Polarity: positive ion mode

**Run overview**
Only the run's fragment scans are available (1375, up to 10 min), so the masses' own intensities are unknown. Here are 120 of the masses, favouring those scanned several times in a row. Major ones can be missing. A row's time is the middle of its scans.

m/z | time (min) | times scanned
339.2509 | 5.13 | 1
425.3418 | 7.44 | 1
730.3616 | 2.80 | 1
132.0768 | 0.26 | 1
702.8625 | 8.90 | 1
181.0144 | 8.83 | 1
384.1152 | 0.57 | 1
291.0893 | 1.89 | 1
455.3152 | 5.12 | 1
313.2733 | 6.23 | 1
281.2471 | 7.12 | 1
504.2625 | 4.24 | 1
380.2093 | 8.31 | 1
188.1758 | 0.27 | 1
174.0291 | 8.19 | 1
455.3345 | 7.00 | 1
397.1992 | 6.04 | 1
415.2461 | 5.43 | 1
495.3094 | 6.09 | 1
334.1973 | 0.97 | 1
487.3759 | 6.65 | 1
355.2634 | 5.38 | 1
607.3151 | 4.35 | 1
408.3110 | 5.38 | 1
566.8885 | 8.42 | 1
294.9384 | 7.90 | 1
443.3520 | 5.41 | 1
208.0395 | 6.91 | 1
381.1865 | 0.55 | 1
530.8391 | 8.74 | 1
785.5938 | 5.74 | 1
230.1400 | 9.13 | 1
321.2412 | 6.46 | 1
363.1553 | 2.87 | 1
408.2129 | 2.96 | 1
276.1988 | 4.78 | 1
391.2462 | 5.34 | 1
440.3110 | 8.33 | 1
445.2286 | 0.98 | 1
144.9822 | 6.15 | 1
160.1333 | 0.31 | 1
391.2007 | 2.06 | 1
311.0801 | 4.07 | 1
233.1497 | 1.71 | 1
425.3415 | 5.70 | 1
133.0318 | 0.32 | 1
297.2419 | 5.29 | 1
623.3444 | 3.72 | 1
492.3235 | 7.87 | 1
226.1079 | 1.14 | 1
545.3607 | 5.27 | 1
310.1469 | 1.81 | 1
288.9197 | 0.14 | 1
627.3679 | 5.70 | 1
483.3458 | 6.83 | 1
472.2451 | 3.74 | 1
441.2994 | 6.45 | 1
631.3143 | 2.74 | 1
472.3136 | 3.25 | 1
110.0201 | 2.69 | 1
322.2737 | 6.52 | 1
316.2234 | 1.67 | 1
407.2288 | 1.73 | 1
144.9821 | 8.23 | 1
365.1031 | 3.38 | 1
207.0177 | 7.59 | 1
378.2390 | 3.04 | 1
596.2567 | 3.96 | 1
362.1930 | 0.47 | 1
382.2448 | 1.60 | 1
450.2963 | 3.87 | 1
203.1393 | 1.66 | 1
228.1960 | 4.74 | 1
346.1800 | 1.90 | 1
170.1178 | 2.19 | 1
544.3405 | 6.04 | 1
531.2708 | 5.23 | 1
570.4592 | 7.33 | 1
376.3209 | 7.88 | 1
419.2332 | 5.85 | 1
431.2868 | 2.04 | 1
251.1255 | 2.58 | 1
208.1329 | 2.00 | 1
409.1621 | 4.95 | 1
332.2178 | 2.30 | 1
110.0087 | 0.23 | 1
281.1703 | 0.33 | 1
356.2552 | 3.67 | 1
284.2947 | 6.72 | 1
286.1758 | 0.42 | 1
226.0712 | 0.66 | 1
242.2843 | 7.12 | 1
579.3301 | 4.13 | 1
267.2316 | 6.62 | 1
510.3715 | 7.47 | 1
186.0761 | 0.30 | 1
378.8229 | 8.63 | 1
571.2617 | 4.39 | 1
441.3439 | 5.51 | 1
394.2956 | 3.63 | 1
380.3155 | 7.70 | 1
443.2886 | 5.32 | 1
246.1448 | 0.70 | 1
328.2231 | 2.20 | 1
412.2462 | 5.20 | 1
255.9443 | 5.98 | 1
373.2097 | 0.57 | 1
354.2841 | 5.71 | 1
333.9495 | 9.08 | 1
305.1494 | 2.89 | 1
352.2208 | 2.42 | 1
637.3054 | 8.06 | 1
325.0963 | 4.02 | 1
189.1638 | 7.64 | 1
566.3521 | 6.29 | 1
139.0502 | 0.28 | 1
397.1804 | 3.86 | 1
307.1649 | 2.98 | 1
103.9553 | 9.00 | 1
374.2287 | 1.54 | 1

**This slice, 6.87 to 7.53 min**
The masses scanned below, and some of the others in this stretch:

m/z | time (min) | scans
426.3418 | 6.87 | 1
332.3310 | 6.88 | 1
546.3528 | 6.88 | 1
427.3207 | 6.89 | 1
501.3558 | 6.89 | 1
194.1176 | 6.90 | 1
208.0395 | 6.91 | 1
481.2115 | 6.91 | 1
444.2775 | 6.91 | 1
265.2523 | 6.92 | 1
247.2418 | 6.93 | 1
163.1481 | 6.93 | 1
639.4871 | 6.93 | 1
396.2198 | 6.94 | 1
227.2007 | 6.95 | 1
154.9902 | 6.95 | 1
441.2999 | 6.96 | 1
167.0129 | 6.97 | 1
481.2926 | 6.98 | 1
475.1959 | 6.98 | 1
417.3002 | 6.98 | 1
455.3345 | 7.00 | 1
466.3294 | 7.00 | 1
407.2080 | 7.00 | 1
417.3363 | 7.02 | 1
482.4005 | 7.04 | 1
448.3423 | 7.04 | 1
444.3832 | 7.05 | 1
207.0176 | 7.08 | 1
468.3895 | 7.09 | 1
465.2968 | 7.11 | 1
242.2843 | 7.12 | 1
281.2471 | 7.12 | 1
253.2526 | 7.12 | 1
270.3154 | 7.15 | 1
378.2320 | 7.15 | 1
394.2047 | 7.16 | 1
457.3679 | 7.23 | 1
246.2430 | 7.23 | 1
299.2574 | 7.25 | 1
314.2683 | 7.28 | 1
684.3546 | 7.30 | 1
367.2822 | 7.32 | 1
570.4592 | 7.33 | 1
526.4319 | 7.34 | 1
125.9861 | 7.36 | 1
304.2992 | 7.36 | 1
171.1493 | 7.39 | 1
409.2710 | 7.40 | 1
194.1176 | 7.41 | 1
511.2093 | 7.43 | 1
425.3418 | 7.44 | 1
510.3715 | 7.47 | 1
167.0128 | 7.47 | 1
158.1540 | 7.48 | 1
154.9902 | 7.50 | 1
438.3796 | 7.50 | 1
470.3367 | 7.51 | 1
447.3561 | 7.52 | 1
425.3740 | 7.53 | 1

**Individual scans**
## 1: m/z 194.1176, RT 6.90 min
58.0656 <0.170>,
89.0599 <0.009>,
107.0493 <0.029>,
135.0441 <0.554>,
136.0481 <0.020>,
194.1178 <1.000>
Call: Tentatively (4-carboxyphenyl)methyl-trimethylazanium, C[N+](C)(C)Cc1ccc(C(=O)O)cc1 (C11H16NO2, [M]+). (p = 0.58).
Assigned peaks: 194.1178: C11H16NO2+ precursor; 135.0441: C8H7O2+ (loss of C3H9N); 107.0493: C7H7O+ (loss of C4H9NO); 58.0656: C3H8N+
Structure candidates for C11H16NO2 [M]+, most likely first: 0.58 (4-carboxyphenyl)methyl-trimethylazanium, C[N+](C)(C)Cc1ccc(C(=O)O)cc1; 0.06 (3-carboxyphenyl)methyl-trimethylazanium, C[N+](C)(C)Cc1cccc(C(=O)O)c1; 0.36 other

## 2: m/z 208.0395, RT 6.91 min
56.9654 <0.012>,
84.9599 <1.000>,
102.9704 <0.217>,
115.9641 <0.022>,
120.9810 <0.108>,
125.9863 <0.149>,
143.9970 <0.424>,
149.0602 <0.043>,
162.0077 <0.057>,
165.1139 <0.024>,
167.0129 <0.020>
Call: Probably not a sample metabolite as such: calcium adduct ion, CaC7H10N3O2+. (p = 0.80)

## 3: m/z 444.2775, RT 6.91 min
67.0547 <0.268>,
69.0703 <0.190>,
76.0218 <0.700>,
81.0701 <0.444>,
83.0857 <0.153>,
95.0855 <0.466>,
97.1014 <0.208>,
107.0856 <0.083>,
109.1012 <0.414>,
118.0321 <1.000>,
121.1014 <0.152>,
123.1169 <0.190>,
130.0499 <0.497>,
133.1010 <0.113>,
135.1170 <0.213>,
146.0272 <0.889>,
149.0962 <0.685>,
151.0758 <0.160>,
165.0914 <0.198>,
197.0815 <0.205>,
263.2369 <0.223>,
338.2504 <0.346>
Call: Ion formula probably C23H42NO5S+. (p = 0.54).
Assigned peaks: 338.2504: C20H36NOS+; 263.2369: C18H31O+; 197.0815: C10H13O4+; 165.0914: C10H13O2+; 151.0758: C9H11O2+; 149.0962: C10H13O+; 146.0272: C5H8NO2S+; 135.1170: C10H15+; 133.1010: C10H13+; 130.0499: C5H8NO3+; 123.1169: C9H15+; 121.1014: C9H13+; 118.0321: C4H8NOS+; 109.1012: C8H13+; 107.0856: C8H11+; 97.1014: C7H13+; 95.0855: C7H11+; 83.0857: C6H11+; 81.0701: C6H9+; 76.0218: C2H6NS+; 69.0703: C5H9+; 67.0547: C5H7+

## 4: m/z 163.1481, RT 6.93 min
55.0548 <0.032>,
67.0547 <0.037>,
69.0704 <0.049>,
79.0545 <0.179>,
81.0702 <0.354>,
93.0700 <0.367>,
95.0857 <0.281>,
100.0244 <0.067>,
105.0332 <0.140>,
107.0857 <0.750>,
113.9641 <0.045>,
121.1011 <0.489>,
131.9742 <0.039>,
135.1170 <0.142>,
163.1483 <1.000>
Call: Ion formula C12H19+; adduct and structure open. (p = 0.99).
Assigned peaks: 163.1483: C12H19+ precursor; 135.1170: C10H15+ (loss of C2H4); 121.1011: C9H13+ (loss of C3H6); 107.0857: C8H11+ (loss of C4H8); 95.0857: C7H11+ (loss of C5H8); 93.0700: C7H9+ (loss of C5H10); 81.0702: C6H9+ (loss of C6H10); 79.0545: C6H7+ (loss of C6H12); 69.0704: C5H9+ (loss of C7H10); 67.0547: C5H7+ (loss of C7H12); 55.0548: C4H7+

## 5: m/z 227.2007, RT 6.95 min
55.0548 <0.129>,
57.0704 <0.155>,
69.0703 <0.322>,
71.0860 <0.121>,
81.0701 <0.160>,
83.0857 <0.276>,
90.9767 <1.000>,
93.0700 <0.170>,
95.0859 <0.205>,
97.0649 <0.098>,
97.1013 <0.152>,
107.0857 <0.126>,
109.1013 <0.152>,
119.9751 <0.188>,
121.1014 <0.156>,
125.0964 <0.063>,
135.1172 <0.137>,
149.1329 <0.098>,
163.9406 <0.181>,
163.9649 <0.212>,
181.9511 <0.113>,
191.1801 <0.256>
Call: Ion C14H27O2+, likely [M+H]+ of C14H26O2; structure open. (p = 0.91). Likely class: Fatty Acyls.
Assigned peaks: 191.1801: C14H23+ (loss of 2 H2O); 149.1329: C11H17+; 125.0964: C8H13O+; 121.1014: C9H13+; 109.1013: C8H13+; 107.0857: C8H11+; 97.1013: C7H13+; 97.0649: C6H9O+; 95.0859: C7H11+; 93.0700: C7H9+; 83.0857: C6H11+; 81.0701: C6H9+; 71.0860: C5H11+; 69.0703: C5H9+; 57.0704: C4H9+; 55.0548: C4H7+

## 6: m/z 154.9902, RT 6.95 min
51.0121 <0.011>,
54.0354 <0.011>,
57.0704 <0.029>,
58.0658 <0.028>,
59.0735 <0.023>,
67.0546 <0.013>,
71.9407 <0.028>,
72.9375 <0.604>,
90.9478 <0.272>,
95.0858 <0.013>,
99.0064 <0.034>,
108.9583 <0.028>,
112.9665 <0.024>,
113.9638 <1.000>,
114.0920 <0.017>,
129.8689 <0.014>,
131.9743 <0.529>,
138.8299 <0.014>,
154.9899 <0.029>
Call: Reads as inorganic or metal-containing ion. (p = 0.80)

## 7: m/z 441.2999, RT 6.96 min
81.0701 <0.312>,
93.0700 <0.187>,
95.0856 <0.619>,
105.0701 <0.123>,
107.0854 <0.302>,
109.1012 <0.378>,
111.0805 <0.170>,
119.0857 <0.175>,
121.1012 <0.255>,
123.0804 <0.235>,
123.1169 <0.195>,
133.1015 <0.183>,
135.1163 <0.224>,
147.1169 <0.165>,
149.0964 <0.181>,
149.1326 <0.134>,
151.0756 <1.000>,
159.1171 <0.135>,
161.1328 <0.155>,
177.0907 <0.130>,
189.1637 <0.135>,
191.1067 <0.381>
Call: Ion formula probably C28H41O4+. (p = 0.69).
Assigned peaks: 191.1067: C12H15O2+; 189.1637: C14H21+; 177.0907: C11H13O2+; 161.1328: C12H17+; 159.1171: C12H15+; 151.0756: C9H11O2+; 149.1326: C11H17+; 149.0964: C10H13O+; 147.1169: C11H15+; 135.1163: C10H15+; 133.1015: C10H13+; 123.1169: C9H15+; 123.0804: C8H11O+; 121.1012: C9H13+; 119.0857: C9H11+; 111.0805: C7H11O+; 109.1012: C8H13+; 107.0854: C8H11+; 105.0701: C8H9+; 95.0856: C7H11+; 93.0700: C7H9+; 81.0701: C6H9+
Structure candidates for C28H40O4 [M+H]+, most likely first: 0.33 13'-carboxy-gamma-tocotrienol, CC(=CCCC(C)=CCCC1(C)CCc2cc(O)c(C)c(C)c2O1)CCC=C(C)C(=O)O; 0.05 CC(=CCCC1(C)CCc2cc(O)cc(C)c2O1)CCC=C(C)CC(C)C=C(C)C(=O)O; 0.03 CC(=CCCC(C)=CCCC1(C)CCc2c(C)c(O)cc(C)c2O1)CCC=C(C)C(=O)O; 0.59 other

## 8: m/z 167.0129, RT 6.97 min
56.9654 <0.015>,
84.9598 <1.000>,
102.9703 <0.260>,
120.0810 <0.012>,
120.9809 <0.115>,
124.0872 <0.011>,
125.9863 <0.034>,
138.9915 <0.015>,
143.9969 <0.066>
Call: Reads as inorganic or metal-containing ion. (p = 0.80)

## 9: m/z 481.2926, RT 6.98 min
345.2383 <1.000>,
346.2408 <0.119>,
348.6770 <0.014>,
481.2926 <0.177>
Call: Ion formula probably C23H46O8P+. This ion alone may not settle the call.

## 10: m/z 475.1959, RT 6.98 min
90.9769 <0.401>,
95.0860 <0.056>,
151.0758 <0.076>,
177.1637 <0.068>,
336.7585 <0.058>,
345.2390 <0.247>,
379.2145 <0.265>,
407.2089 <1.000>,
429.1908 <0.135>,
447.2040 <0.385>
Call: Ion formula probably C24H28N4NaO5+. This ion alone may not settle the call. (p = 0.58).
Assigned peaks: 429.1908: C23H26N4NaO3+ (loss of CH2O2); 407.2089: C23H27N4O3+ (loss of CHNaO2); 379.2145: C22H27N4O2+ (loss of C2HNaO3); 177.1637: C13H21+; 151.0758: C9H11O2+; 95.0860: C7H11+

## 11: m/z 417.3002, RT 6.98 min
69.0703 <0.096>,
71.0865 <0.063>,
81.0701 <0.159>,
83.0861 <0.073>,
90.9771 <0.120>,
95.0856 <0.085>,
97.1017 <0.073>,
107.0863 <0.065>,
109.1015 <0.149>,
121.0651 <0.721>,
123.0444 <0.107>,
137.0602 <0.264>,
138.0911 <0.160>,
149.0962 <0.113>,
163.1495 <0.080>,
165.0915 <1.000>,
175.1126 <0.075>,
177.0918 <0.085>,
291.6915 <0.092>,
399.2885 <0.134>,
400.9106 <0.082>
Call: Ion formula probably C26H41O4+. (p = 0.89).
Assigned peaks: 399.2885: C26H39O3+ (loss of H2O); 177.0918: C11H13O2+; 175.1126: C12H15O+; 165.0915: C10H13O2+; 149.0962: C10H13O+; 137.0602: C8H9O2+; 123.0444: C7H7O2+; 121.0651: C8H9O+; 109.1015: C8H13+; 107.0863: C8H11+; 97.1017: C7H13+; 95.0856: C7H11+; 83.0861: C6H11+; 81.0701: C6H9+; 71.0865: C5H11+; 69.0703: C5H9+

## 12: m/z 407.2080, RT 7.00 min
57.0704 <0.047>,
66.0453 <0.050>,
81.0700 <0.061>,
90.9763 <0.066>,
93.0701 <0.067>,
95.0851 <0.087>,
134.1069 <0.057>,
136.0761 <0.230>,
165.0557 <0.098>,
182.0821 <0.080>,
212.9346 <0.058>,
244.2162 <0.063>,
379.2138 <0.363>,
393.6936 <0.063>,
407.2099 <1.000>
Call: Ion formula probably C23H27N4O3+. This scan alone may not settle the call. (p = 0.80).
Assigned peaks: 407.2099: C23H27N4O3+ precursor; 379.2138: C22H27N4O2+ (loss of CO); 182.0821: C9H12NO3+; 165.0557: C9H9O3+; 136.0761: C8H10NO+; 95.0851: C7H11+; 93.0701: C7H9+; 81.0700: C6H9+; 57.0704: C4H9+

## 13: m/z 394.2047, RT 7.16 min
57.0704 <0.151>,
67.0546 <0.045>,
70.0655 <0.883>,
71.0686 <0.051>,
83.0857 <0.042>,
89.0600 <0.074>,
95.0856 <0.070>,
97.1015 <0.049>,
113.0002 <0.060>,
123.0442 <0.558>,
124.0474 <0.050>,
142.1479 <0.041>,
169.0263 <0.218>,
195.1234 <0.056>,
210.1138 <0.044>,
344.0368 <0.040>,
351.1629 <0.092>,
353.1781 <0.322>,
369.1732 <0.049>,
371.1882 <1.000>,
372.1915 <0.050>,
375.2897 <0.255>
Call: By mass alone: 123.0442 C7H7O2+, 95.0856 C7H11+, 89.0600 C4H9O2+, 70.0655 C4H8N+, 57.0704 C4H9+. Possible markers: 70.0655 (proline immonium).

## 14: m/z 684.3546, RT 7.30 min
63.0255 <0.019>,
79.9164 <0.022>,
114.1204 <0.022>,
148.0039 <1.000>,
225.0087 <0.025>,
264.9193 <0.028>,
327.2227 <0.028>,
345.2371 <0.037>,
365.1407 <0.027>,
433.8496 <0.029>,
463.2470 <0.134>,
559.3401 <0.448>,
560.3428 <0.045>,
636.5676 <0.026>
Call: Ion formula probably C36H55NNaO8S+. This ion alone may not settle the call. (p = 0.69).
Assigned peaks: 559.3401: C34H48NaO5+; 463.2470: C27H36NaO5+

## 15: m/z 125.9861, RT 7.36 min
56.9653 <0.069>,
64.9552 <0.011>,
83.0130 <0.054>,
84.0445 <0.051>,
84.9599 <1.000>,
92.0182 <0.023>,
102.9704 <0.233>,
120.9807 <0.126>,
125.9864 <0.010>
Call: Probably not a sample metabolite as such: calcium adduct ion, CaC3H4NO2+. (p = 0.65)

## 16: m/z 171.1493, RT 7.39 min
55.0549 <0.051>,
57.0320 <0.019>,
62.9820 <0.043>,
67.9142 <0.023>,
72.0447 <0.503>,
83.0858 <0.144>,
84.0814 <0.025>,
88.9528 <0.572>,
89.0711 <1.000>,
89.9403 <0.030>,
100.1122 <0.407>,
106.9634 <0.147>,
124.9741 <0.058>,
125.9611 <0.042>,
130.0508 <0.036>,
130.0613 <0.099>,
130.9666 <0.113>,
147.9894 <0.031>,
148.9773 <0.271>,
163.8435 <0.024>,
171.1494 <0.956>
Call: Ion C9H19N2O+, likely [M+H]+ of C9H18N2O; structure open. (p = 0.89).
Assigned peaks: 171.1494: C9H19N2O+ precursor; 100.1122: C6H14N+ (loss of C3H5NO); 89.0711: C3H9N2O+ (loss of C6H10); 83.0858: C6H11+ (loss of C3H8N2O); 72.0447: C3H6NO+ (loss of C6H13N); 55.0549: C4H7+
Structure candidates for C9H18N2O [M+H]+, most likely first: 0.32 3-Cyclohexyl-1,1-dimethylurea, CN(C)C(=O)NC1CCCCC1; 0.04 1-Cyclohexyl-3-ethylurea, CCNC(=O)NC1CCCCC1; 0.64 other

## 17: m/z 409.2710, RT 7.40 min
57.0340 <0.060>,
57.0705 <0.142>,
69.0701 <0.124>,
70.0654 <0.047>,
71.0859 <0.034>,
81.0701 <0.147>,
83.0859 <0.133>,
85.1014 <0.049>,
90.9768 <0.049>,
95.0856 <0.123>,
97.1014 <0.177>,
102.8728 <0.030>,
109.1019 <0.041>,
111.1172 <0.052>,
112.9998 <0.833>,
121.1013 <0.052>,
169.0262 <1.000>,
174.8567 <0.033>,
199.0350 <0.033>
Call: Ion C20H42O6P+, likely [M+H]+ of C20H41O6P; structure open. (p = 0.89).
Assigned peaks: 169.0262: C4H10O5P+; 121.1013: C9H13+; 112.9998: CH6O4P+; 111.1172: C8H15+; 109.1019: C8H13+; 97.1014: C7H13+; 95.0856: C7H11+; 85.1014: C6H13+; 83.0859: C6H11+; 81.0701: C6H9+; 69.0701: C5H9+; 57.0705: C4H9+; 57.0340: C3H5O+
Structure candidates for C20H41O6P [M+H]+, most likely first: 0.19 CCCCCCCCCCCCCCCC1OCC(COP(=O)(O)OC)O1 (in silico); 0.81 other

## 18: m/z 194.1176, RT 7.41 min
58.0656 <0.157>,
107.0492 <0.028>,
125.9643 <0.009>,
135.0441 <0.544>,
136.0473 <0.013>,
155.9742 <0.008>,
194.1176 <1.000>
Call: Tentatively (4-carboxyphenyl)methyl-trimethylazanium, C[N+](C)(C)Cc1ccc(C(=O)O)cc1 (C11H16NO2, [M]+). (p = 0.58).
Assigned peaks: 194.1176: C11H16NO2+ precursor; 135.0441: C8H7O2+ (loss of C3H9N); 107.0492: C7H7O+ (loss of C4H9NO); 58.0656: C3H8N+
Structure candidates for C11H16NO2 [M]+, most likely first: 0.58 (4-carboxyphenyl)methyl-trimethylazanium, C[N+](C)(C)Cc1ccc(C(=O)O)cc1; 0.06 (3-carboxyphenyl)methyl-trimethylazanium, C[N+](C)(C)Cc1cccc(C(=O)O)c1; 0.36 other

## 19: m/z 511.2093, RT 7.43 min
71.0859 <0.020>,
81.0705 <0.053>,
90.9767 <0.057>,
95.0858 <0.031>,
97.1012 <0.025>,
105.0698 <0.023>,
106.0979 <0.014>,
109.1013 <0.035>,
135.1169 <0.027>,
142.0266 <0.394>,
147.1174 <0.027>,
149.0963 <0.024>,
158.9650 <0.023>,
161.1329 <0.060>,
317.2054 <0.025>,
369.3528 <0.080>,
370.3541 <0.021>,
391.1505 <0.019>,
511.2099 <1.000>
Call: Ion formula probably C30H32NaO6+. This scan alone may not settle the call. (p = 0.87).
Assigned peaks: 511.2099: C30H32NaO6+ precursor; 391.1505: C22H24NaO5+; 161.1329: C12H17+; 149.0963: C10H13O+; 147.1174: C11H15+; 142.0266: C6H6O4+•; 135.1169: C10H15+; 109.1013: C8H13+; 105.0698: C8H9+; 97.1012: C7H13+; 95.0858: C7H11+; 81.0705: C6H9+; 71.0859: C5H11+

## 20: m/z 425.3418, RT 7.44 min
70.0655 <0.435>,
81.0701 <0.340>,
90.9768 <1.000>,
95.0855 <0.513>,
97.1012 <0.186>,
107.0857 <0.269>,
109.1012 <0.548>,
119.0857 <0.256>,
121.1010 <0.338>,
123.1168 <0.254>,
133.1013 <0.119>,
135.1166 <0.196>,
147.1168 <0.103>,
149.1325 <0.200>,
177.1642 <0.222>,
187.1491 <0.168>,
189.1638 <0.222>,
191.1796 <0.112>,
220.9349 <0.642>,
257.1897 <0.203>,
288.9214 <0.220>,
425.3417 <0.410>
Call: By mass alone: 149.1325 C11H17+, 147.1168 C11H15+, 135.1166 C10H15+, 133.1013 C10H13+, 123.1168 C9H15+, 121.1010 C9H13+, 119.0857 C9H11+, 109.1012 C8H13+, 107.0857 C8H11+, 97.1012 C7H13+, 95.0855 C7H11+, 81.0701 C6H9+, 70.0655 C4H8N+. Possible markers: 70.0655 (proline immonium).

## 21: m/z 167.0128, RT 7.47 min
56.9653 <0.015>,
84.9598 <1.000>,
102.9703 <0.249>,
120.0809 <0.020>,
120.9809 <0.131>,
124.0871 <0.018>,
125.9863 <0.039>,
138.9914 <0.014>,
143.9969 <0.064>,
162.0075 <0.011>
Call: Reads as inorganic or metal-containing ion. (p = 0.80)

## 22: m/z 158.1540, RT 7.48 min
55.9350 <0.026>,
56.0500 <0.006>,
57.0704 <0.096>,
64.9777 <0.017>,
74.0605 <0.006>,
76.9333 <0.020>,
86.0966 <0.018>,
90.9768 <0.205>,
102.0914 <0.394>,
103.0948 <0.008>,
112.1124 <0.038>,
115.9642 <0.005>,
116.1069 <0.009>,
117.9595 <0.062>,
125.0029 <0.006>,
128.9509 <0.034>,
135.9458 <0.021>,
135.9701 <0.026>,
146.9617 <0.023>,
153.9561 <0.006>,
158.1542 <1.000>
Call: Ion C9H20NO+, likely [M+H]+ of C9H19NO; structure open. (p = 0.88).
Assigned peaks: 158.1542: C9H20NO+ precursor; 112.1124: C7H14N+ (loss of C2H6O); 102.0914: C5H12NO+ (loss of C4H8); 86.0966: C5H12N+ (loss of C4H8O); 57.0704: C4H9+

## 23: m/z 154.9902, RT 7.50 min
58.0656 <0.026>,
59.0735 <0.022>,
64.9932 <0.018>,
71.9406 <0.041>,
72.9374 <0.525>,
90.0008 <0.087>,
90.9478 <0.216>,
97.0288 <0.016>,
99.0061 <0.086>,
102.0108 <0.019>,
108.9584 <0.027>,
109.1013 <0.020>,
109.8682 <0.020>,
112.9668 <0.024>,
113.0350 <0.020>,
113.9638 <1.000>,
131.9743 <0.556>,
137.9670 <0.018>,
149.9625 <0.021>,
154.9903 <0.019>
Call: Reads as inorganic or metal-containing ion. (p = 0.80)

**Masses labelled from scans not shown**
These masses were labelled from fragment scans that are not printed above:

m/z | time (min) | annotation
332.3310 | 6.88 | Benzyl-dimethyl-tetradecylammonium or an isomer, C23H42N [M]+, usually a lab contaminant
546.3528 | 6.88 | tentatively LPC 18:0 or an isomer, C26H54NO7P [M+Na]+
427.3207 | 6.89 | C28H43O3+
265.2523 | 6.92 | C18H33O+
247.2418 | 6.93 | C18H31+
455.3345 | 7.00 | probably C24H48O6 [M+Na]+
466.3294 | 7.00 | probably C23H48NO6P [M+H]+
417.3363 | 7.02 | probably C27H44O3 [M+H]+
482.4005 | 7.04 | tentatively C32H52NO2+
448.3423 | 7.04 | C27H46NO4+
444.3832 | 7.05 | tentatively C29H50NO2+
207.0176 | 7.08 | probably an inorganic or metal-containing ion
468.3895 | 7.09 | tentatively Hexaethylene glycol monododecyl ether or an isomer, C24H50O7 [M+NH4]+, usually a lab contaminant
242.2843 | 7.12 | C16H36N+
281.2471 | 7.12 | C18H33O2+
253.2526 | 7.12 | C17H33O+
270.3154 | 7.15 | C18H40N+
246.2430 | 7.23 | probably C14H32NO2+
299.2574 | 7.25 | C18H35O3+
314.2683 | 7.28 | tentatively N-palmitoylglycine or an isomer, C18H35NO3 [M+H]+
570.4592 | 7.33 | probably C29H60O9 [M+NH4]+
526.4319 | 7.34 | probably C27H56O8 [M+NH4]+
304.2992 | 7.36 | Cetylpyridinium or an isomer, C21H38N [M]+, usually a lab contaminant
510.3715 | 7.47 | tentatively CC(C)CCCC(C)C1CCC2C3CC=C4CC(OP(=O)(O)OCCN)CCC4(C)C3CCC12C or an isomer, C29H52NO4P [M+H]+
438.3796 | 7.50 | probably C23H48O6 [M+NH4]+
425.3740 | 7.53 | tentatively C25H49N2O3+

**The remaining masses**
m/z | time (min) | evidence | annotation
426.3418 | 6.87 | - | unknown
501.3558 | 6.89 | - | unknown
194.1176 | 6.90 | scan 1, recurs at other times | tentatively (4-carboxyphenyl)methyl-trimethylazanium, C11H16NO2 [M]+, usually a lab contaminant (perhaps background, or a peak's tail)
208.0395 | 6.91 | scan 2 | probably a calcium adduct ion
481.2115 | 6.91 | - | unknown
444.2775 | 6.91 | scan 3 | tentatively C23H42NO5S+
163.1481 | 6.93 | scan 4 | C12H19+
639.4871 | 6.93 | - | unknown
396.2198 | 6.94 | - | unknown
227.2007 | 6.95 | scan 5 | probably C14H26O2 [M+H]+
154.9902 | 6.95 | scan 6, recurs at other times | probably an inorganic or metal-containing ion (perhaps background, or a peak's tail)
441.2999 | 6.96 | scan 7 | tentatively C28H41O4+
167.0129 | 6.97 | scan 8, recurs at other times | probably an inorganic or metal-containing ion (perhaps background, or a peak's tail)
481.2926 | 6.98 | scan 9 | tentatively C23H46O8P+
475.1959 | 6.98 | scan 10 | tentatively C24H28N4NaO5+
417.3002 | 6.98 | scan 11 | tentatively C26H41O4+
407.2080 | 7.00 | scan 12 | tentatively C23H27N4O3+
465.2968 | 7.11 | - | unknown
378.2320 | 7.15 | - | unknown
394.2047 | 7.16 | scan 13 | unknown
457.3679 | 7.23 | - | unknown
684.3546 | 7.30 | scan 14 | tentatively C36H55NNaO8S+
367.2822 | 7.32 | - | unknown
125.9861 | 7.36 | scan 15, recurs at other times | probably a calcium adduct ion (perhaps background, or a peak's tail)
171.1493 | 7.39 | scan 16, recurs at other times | probably C9H18N2O [M+H]+ (perhaps background, or a peak's tail)
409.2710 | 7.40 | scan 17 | probably C20H41O6P [M+H]+
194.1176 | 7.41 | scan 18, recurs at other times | tentatively (4-carboxyphenyl)methyl-trimethylazanium, C11H16NO2 [M]+, usually a lab contaminant (perhaps background, or a peak's tail)
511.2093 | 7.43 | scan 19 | tentatively C30H32NaO6+
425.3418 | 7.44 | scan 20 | unknown
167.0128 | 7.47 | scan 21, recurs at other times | probably an inorganic or metal-containing ion (perhaps background, or a peak's tail)
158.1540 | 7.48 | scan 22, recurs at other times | probably C9H19NO [M+H]+ (perhaps background, or a peak's tail)
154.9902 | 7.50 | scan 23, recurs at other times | probably an inorganic or metal-containing ion (perhaps background, or a peak's tail)
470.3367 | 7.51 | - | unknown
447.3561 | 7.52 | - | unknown